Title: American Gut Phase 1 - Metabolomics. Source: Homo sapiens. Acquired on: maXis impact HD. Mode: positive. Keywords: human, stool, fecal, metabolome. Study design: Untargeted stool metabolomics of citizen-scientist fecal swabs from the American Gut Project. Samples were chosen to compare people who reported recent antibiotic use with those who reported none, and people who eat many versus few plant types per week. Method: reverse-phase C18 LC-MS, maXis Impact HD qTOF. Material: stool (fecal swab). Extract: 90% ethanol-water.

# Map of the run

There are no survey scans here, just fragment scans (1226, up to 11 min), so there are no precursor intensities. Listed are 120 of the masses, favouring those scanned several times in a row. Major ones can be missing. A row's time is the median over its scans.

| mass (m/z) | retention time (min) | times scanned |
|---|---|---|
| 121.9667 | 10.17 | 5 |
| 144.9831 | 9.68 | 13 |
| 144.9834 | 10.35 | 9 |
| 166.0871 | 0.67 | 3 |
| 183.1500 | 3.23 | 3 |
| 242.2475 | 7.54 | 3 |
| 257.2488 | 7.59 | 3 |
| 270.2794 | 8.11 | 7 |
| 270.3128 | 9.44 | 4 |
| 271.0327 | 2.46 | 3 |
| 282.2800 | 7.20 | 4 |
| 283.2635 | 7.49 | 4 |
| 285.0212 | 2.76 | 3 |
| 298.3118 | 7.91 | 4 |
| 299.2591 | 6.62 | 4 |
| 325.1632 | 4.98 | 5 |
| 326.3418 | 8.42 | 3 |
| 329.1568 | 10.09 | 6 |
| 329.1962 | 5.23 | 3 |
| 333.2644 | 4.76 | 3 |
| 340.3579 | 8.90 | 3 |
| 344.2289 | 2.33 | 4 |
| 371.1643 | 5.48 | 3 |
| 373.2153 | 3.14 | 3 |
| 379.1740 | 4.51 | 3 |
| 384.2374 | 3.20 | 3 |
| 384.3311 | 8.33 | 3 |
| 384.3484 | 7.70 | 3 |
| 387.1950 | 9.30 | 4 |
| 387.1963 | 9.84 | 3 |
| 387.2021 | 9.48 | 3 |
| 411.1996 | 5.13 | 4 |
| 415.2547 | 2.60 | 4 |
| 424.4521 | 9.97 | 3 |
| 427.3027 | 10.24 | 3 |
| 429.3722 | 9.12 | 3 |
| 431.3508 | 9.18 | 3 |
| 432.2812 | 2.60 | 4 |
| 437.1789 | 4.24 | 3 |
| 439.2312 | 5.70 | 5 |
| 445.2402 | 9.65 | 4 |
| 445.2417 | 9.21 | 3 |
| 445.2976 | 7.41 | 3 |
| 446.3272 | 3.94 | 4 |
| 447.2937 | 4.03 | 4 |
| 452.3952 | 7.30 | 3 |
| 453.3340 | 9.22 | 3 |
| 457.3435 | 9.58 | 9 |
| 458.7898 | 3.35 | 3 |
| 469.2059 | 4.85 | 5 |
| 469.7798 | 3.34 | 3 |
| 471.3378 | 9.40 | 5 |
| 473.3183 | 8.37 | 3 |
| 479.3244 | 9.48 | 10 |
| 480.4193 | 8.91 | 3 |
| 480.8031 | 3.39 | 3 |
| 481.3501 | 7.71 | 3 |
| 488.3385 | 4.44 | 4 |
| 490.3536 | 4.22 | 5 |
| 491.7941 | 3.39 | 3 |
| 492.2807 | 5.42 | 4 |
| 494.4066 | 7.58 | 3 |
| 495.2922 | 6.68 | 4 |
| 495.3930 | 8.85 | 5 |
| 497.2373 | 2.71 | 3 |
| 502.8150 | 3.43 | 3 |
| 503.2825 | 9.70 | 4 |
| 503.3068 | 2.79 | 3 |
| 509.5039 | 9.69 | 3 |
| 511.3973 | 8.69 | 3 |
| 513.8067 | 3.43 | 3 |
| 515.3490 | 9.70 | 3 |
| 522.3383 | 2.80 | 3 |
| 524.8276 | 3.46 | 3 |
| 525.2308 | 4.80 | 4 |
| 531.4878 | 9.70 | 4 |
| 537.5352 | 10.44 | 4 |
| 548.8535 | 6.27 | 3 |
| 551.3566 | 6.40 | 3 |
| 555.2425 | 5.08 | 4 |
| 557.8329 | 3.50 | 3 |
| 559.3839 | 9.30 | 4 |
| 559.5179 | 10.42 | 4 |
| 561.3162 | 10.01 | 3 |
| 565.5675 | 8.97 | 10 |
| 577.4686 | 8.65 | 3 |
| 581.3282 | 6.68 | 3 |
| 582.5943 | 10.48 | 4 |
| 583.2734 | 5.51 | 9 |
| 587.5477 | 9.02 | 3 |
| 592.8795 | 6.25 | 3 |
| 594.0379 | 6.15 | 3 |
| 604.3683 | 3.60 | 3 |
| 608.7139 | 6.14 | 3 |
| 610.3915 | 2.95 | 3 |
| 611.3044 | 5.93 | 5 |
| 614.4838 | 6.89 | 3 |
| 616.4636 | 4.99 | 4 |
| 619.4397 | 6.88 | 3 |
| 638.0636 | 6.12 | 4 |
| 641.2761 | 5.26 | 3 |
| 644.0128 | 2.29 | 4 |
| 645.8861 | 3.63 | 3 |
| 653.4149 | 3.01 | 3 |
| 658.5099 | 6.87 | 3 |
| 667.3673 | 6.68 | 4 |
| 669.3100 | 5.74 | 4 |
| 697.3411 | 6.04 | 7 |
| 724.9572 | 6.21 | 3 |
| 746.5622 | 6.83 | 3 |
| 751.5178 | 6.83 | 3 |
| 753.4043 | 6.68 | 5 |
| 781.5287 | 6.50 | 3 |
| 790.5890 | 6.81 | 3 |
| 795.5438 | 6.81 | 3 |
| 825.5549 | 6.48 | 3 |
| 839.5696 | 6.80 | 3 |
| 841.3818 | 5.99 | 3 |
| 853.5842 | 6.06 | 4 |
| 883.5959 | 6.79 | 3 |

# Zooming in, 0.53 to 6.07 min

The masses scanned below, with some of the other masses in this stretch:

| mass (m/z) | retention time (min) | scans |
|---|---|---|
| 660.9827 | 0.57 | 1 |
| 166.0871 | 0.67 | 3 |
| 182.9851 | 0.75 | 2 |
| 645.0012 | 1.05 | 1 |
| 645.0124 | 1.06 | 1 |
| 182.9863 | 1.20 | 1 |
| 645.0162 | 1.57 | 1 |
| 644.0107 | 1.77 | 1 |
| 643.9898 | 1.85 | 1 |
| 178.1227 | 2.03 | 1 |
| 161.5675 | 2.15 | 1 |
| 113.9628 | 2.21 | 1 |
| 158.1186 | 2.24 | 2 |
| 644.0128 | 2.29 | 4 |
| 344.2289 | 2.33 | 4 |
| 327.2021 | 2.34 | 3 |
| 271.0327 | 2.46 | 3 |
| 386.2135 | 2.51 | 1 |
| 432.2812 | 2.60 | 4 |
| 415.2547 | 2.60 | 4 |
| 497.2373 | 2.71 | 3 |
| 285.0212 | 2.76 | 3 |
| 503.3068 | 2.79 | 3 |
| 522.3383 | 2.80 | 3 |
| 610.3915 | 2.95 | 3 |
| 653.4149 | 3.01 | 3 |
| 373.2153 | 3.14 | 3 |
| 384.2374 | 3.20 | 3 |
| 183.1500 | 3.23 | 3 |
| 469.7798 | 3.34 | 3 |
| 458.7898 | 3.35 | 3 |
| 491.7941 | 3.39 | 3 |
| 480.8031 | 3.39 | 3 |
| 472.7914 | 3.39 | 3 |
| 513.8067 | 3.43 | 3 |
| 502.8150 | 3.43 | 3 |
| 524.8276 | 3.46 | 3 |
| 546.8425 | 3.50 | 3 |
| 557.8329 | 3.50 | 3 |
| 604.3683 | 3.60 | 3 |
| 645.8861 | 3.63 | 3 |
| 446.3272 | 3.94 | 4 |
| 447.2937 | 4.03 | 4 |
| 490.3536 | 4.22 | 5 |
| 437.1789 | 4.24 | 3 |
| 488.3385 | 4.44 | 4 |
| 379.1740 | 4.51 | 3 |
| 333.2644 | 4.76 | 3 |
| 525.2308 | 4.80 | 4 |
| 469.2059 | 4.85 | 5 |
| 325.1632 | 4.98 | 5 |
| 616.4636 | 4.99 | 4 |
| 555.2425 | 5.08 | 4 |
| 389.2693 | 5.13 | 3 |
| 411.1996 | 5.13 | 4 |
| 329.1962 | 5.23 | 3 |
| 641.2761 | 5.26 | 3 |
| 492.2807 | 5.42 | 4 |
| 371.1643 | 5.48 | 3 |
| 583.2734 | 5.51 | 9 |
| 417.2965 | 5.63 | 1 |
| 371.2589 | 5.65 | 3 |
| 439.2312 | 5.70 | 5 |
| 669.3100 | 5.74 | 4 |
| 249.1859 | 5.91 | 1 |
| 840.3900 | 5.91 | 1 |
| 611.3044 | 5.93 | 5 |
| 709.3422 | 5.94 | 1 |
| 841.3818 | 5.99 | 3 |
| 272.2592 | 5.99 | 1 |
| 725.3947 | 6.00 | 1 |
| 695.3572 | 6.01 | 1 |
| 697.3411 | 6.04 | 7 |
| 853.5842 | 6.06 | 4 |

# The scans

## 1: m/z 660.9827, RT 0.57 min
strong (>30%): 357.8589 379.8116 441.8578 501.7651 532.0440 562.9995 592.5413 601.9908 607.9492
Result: Likely inorganic or metal-containing ion. (p = 0.65)

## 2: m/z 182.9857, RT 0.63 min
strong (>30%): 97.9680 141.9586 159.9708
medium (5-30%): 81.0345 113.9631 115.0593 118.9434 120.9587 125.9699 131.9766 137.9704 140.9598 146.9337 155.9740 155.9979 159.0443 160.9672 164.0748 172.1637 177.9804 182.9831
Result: Likely inorganic or metal-containing ion. (p = 0.80)

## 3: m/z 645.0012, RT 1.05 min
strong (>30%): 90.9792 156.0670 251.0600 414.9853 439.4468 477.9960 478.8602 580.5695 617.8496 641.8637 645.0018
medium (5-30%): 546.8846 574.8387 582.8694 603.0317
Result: Likely inorganic or metal-containing ion. (p = 0.65)

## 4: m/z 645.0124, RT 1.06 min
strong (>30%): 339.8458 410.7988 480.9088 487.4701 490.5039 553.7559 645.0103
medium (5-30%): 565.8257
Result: Likely inorganic or metal-containing ion. (p = 0.65)

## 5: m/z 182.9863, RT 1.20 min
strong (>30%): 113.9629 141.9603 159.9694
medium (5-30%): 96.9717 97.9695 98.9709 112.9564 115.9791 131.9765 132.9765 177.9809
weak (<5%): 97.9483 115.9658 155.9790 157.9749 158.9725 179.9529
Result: Likely inorganic or metal-containing ion. (p = 0.80)

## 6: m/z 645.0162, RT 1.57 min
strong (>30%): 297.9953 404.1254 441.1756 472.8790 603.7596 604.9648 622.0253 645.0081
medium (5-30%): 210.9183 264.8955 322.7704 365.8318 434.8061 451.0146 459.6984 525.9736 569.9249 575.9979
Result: Likely inorganic or metal-containing ion. (p = 0.65)

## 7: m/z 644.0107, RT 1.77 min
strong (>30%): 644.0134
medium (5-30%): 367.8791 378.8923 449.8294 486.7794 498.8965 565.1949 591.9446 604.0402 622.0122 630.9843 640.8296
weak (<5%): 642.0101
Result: Likely inorganic or metal-containing ion. (p = 0.65)

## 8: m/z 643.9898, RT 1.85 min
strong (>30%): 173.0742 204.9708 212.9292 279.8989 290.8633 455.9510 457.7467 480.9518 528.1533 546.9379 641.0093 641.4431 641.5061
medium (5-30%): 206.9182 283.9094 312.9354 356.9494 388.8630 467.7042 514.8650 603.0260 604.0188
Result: Likely inorganic or metal-containing ion. (p = 0.65)

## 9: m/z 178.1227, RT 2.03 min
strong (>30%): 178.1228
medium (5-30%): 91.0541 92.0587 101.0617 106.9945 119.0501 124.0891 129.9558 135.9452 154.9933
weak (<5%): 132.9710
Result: Ion formula probably C11H16NO+.

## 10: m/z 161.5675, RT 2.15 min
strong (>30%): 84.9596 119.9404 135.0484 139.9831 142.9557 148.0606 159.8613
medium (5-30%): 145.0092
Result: Likely inorganic or metal-containing ion. (p = 0.65)

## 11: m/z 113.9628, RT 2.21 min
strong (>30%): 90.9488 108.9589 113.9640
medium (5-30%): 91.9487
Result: Probably not a sample metabolite as such: iron adduct ion, FeC2H4NO+. This scan alone may not settle the call. (p = 0.91)

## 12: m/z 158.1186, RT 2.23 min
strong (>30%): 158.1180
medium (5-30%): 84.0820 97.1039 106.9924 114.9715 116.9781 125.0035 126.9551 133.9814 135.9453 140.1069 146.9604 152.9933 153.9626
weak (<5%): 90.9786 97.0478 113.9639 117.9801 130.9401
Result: Ion formula probably C8H16NO2+. This scan alone may not settle the call.

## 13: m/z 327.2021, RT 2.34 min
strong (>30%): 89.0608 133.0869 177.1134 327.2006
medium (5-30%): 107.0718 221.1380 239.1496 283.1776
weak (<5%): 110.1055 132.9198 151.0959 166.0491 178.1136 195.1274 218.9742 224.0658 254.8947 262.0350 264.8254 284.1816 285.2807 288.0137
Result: Ion formula probably C14H31O8+. This scan alone may not settle the call.

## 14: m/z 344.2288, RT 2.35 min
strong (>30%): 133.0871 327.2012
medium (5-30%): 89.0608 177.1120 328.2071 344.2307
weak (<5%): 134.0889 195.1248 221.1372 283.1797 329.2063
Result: [M+NH4]+ of C14H30O8, probably heptaethylene glycol, OCCOCCOCCOCCOCCOCCOCCO. (p = 0.89). Class: Organooxygen compounds. This scan alone may not settle the call.
Candidates for C14H30O8 [M+NH4]+, with the chance of each:
- heptaethylene glycol, OCCOCCOCCOCCOCCOCCOCCO 0.89
- none of these 0.11
Annotated peaks:
- 177.1120 C8H17O4+
- 327.2012 C14H31O8+ (loss of NH3)
- 344.2307 C14H34NO8+ (precursor)

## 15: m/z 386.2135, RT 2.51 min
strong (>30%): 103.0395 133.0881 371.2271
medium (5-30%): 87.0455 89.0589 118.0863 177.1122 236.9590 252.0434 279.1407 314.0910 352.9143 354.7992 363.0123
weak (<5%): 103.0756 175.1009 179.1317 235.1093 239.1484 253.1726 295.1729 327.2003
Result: Low-mass fragments fit 118.0863 C5H12NO2+, 103.0395 C4H7O3+, 89.0589 C4H9O2+.

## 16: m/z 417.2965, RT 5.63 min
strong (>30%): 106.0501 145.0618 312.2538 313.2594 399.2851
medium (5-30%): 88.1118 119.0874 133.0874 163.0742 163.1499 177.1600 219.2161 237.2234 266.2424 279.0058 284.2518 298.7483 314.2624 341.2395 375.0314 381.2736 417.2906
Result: Ion C21H41N2O6+, likely [M+H]+ of C21H40N2O6; structure open. (p = 0.93). Class: Carboxylic acids and derivatives.
Candidates for C21H40N2O6 [M+H]+, with the chance of each:
- CCCCCCCCCCCCCC(O)CC(=O)NCC(=O)NC(CO)C(=O)O (in silico) 0.20
- CC(C)CCCCCCCCCCC(O)CC(=O)NCC(=O)NC(CO)C(=O)O (in silico) 0.04
- none of these 0.76
Annotated peaks:
- 88.1118 C5H14N+
- 106.0501 C3H8NO3+
- 163.0742 C10H11O2+
- 177.1600 C8H21N2O2+
- 312.2538 C18H34NO3+ (loss of C3H7NO3)
- 381.2736 C21H37N2O4+ (loss of 2 H2O)
- 399.2851 C21H39N2O5+ (loss of H2O)
- 417.2906 C21H41N2O6+ (precursor)

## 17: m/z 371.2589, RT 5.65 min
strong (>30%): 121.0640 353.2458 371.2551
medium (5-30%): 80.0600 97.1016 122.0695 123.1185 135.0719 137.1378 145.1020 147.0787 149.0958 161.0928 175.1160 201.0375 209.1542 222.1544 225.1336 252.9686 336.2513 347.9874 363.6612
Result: Ion formula C24H35O3+; adduct and structure open. (p = 0.91).
Annotated peaks:
- 97.1016 C7H13+
- 121.0640 C8H9O+
- 149.0958 C10H13O+
- 209.1542 C13H21O2+ (loss of C11H14O)
- 353.2458 C24H33O2+ (loss of H2O)
- 371.2551 C24H35O3+ (precursor)

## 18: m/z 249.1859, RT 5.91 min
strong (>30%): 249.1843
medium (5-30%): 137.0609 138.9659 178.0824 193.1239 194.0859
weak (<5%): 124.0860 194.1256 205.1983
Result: Ion formula C16H25O2+; adduct and structure open. This scan alone may not settle the call.

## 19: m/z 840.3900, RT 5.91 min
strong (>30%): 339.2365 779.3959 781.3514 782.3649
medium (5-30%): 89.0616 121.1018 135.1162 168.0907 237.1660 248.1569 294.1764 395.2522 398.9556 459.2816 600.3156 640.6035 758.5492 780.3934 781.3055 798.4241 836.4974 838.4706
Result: Low-mass fragments fit 135.1162 C10H15+, 121.1018 C9H13+.

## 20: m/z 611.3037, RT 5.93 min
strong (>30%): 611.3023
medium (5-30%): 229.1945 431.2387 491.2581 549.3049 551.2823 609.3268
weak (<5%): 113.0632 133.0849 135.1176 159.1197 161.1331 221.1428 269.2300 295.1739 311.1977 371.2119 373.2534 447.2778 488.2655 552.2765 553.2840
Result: Ion formula probably C29H48NaO12+. This scan alone may not settle the call. (p = 0.86).
Annotated peaks:
- 161.1331 C12H17+
- 229.1945 C17H25+
- 295.1739 C13H27O7+
- 311.1977 C19H28NaO2+
- 431.2387 C23H36NaO6+ (loss of C6H12O6)
- 491.2581 C25H40NaO8+ (loss of C4H8O4)
- 549.3049 C28H46NaO9+ (loss of CH2O3)
- 551.2823 C27H44NaO10+ (loss of C2H4O2)
- 611.3023 C29H48NaO12+ (precursor)

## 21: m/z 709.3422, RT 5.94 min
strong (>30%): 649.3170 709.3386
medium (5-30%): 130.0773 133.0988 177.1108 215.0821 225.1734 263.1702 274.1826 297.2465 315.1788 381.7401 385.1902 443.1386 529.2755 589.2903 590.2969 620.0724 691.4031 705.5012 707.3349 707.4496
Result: Ion formula probably C34H54NaO14+. This scan alone may not settle the call.

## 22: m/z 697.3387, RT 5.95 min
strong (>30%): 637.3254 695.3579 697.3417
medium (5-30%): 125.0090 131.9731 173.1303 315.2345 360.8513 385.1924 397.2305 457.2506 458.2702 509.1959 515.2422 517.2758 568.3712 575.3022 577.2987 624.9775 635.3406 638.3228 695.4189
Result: Ion formula probably C33H54NaO14+. This scan alone may not settle the call.

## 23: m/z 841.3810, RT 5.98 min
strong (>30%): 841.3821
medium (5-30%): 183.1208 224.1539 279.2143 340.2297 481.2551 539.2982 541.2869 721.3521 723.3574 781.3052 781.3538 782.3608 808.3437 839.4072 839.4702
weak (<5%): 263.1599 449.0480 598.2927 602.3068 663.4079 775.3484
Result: Ion formula probably C39H62NaO18+. This ion alone may not settle the call.

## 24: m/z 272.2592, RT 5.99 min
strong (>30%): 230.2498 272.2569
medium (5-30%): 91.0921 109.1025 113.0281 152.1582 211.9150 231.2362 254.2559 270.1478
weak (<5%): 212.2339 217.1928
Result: Ion formula probably C16H34NO2+.

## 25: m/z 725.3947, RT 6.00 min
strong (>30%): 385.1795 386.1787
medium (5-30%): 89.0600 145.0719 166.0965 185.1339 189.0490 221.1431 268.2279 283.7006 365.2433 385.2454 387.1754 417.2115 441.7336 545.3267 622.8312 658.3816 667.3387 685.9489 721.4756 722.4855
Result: C40H50FN8O4+ fits the precursor's mass; [M+H]+ of C40H49FN8O4. Structure not assigned.
Annotated peaks:
- 145.0719 C4H9N4O2+
- 166.0965 C8H12N3O+
- 185.1339 C11H18FO+
- 221.1431 C13H18FN2+
- 268.2279 C16H30NO2+
- 658.3816 C40H48N7O2+ (loss of H2FNO2)
- 667.3387 C38H44FN6O4+ (loss of C2H6N2)

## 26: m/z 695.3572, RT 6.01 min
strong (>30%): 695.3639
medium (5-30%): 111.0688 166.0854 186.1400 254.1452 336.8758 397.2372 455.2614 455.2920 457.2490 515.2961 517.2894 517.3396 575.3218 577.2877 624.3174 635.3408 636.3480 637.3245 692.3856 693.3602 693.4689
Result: Ion formula probably C34H56NaO13+. This scan alone may not settle the call.

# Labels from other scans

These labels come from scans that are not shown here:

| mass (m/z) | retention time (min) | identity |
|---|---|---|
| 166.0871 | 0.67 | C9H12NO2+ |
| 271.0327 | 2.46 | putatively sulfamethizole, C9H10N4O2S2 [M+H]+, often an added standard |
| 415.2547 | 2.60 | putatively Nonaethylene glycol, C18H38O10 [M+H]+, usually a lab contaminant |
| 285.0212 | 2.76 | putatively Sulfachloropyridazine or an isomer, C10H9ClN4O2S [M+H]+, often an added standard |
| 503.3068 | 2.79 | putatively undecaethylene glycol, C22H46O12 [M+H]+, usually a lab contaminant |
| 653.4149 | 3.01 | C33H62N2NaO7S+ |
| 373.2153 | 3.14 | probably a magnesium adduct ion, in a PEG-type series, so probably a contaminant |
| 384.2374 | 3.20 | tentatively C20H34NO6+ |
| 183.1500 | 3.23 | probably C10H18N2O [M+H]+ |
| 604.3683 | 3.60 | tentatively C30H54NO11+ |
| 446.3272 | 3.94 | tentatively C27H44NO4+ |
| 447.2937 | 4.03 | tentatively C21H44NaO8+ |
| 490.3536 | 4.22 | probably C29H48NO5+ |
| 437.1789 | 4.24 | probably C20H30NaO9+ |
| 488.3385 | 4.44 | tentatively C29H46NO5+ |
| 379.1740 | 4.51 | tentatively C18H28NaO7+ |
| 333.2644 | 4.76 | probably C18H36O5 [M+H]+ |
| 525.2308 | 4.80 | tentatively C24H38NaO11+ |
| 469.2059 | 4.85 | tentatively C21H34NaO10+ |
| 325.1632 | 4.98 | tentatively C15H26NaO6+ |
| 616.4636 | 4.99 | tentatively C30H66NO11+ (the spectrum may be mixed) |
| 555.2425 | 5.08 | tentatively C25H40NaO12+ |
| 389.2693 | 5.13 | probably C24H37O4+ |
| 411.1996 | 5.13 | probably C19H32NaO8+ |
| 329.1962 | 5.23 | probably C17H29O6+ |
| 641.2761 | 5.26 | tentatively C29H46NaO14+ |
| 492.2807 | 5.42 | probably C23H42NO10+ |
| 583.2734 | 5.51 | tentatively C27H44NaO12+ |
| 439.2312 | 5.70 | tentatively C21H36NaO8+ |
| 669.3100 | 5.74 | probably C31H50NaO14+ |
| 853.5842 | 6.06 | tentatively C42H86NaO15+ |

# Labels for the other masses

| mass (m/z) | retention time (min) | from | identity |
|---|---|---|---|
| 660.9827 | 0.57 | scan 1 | probably an inorganic or metal-containing ion |
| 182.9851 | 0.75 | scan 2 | probably an inorganic or metal-containing ion |
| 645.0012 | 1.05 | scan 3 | probably an inorganic or metal-containing ion |
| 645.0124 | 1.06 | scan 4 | probably an inorganic or metal-containing ion |
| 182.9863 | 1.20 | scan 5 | probably an inorganic or metal-containing ion |
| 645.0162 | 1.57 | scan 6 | probably an inorganic or metal-containing ion |
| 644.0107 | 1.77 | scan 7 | probably an inorganic or metal-containing ion |
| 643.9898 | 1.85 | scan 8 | probably an inorganic or metal-containing ion |
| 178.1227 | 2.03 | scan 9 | tentatively C11H16NO+ |
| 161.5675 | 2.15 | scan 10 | probably an inorganic or metal-containing ion |
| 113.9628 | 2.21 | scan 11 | probably an iron adduct ion |
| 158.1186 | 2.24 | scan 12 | tentatively C8H16NO2+ |
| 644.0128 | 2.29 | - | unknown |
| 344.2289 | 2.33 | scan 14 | likely heptaethylene glycol, C14H30O8 [M+NH4]+, usually a lab contaminant |
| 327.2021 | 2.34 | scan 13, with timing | probably [M+H]+ of the molecule that gives 344.2289 (likely heptaethylene glycol), usually a lab contaminant |
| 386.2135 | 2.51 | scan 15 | unknown |
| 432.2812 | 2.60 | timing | probably [M+NH4]+ of the molecule that gives 415.2547 (putatively Nonaethylene glycol), usually a lab contaminant |
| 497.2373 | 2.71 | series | probably a PEG-type polymer or detergent, in a series 44.026 Da apart in neutral mass |
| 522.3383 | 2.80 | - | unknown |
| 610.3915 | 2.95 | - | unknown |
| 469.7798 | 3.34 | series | probably a PEG-type polymer or detergent, in a series 44.026 Da apart in neutral mass |
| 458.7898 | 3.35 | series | probably a PEG-type polymer or detergent, in a series 44.026 Da apart in neutral mass |
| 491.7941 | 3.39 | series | probably a PEG-type polymer or detergent, in a series 44.026 Da apart in neutral mass |
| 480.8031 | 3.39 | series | probably a PEG-type polymer or detergent, in a series 44.026 Da apart in neutral mass |
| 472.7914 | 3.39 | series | probably a PEG-type polymer or detergent, in a series 44.026 Da apart in neutral mass |
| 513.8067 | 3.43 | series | probably a PEG-type polymer or detergent, in a series 44.026 Da apart in neutral mass |
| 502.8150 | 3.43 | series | probably a PEG-type polymer or detergent, in a series 44.026 Da apart in neutral mass |
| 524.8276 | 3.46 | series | probably a PEG-type polymer or detergent, in a series 44.026 Da apart in neutral mass |
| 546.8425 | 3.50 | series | probably a PEG-type polymer or detergent, in a series 44.026 Da apart in neutral mass |
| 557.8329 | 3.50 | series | probably a PEG-type polymer or detergent, in a series 44.026 Da apart in neutral mass |
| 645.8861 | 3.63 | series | probably a PEG-type polymer or detergent, in a series 44.026 Da apart in neutral mass |
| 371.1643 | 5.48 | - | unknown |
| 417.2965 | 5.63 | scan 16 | probably C21H40N2O6 [M+H]+ |
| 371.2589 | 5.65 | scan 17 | C24H35O3+ |
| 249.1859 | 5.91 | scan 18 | probably C16H25O2+ |
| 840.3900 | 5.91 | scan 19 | unknown |
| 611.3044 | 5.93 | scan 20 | tentatively C29H48NaO12+ |
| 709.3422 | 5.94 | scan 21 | tentatively C34H54NaO14+ |
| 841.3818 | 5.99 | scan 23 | tentatively C39H62NaO18+ |
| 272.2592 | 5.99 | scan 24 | tentatively C16H34NO2+ |
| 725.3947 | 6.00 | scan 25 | probably C40H49FN8O4 [M+H]+ |
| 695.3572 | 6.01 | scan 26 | tentatively C34H56NaO13+ |
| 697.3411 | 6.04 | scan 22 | tentatively C33H54NaO14+ |

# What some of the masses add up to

- At 2.33 min, 2 masses probably come from one molecule, likely heptaethylene glycol (C14H30O8), usually a lab contaminant: 344.2289 [M+NH4]+ and 327.2021 [M+H]+.
- At 2.60 min, 2 masses probably come from one molecule, putatively Nonaethylene glycol (C18H38O10), usually a lab contaminant: 415.2547 [M+H]+ and 432.2812 [M+NH4]+.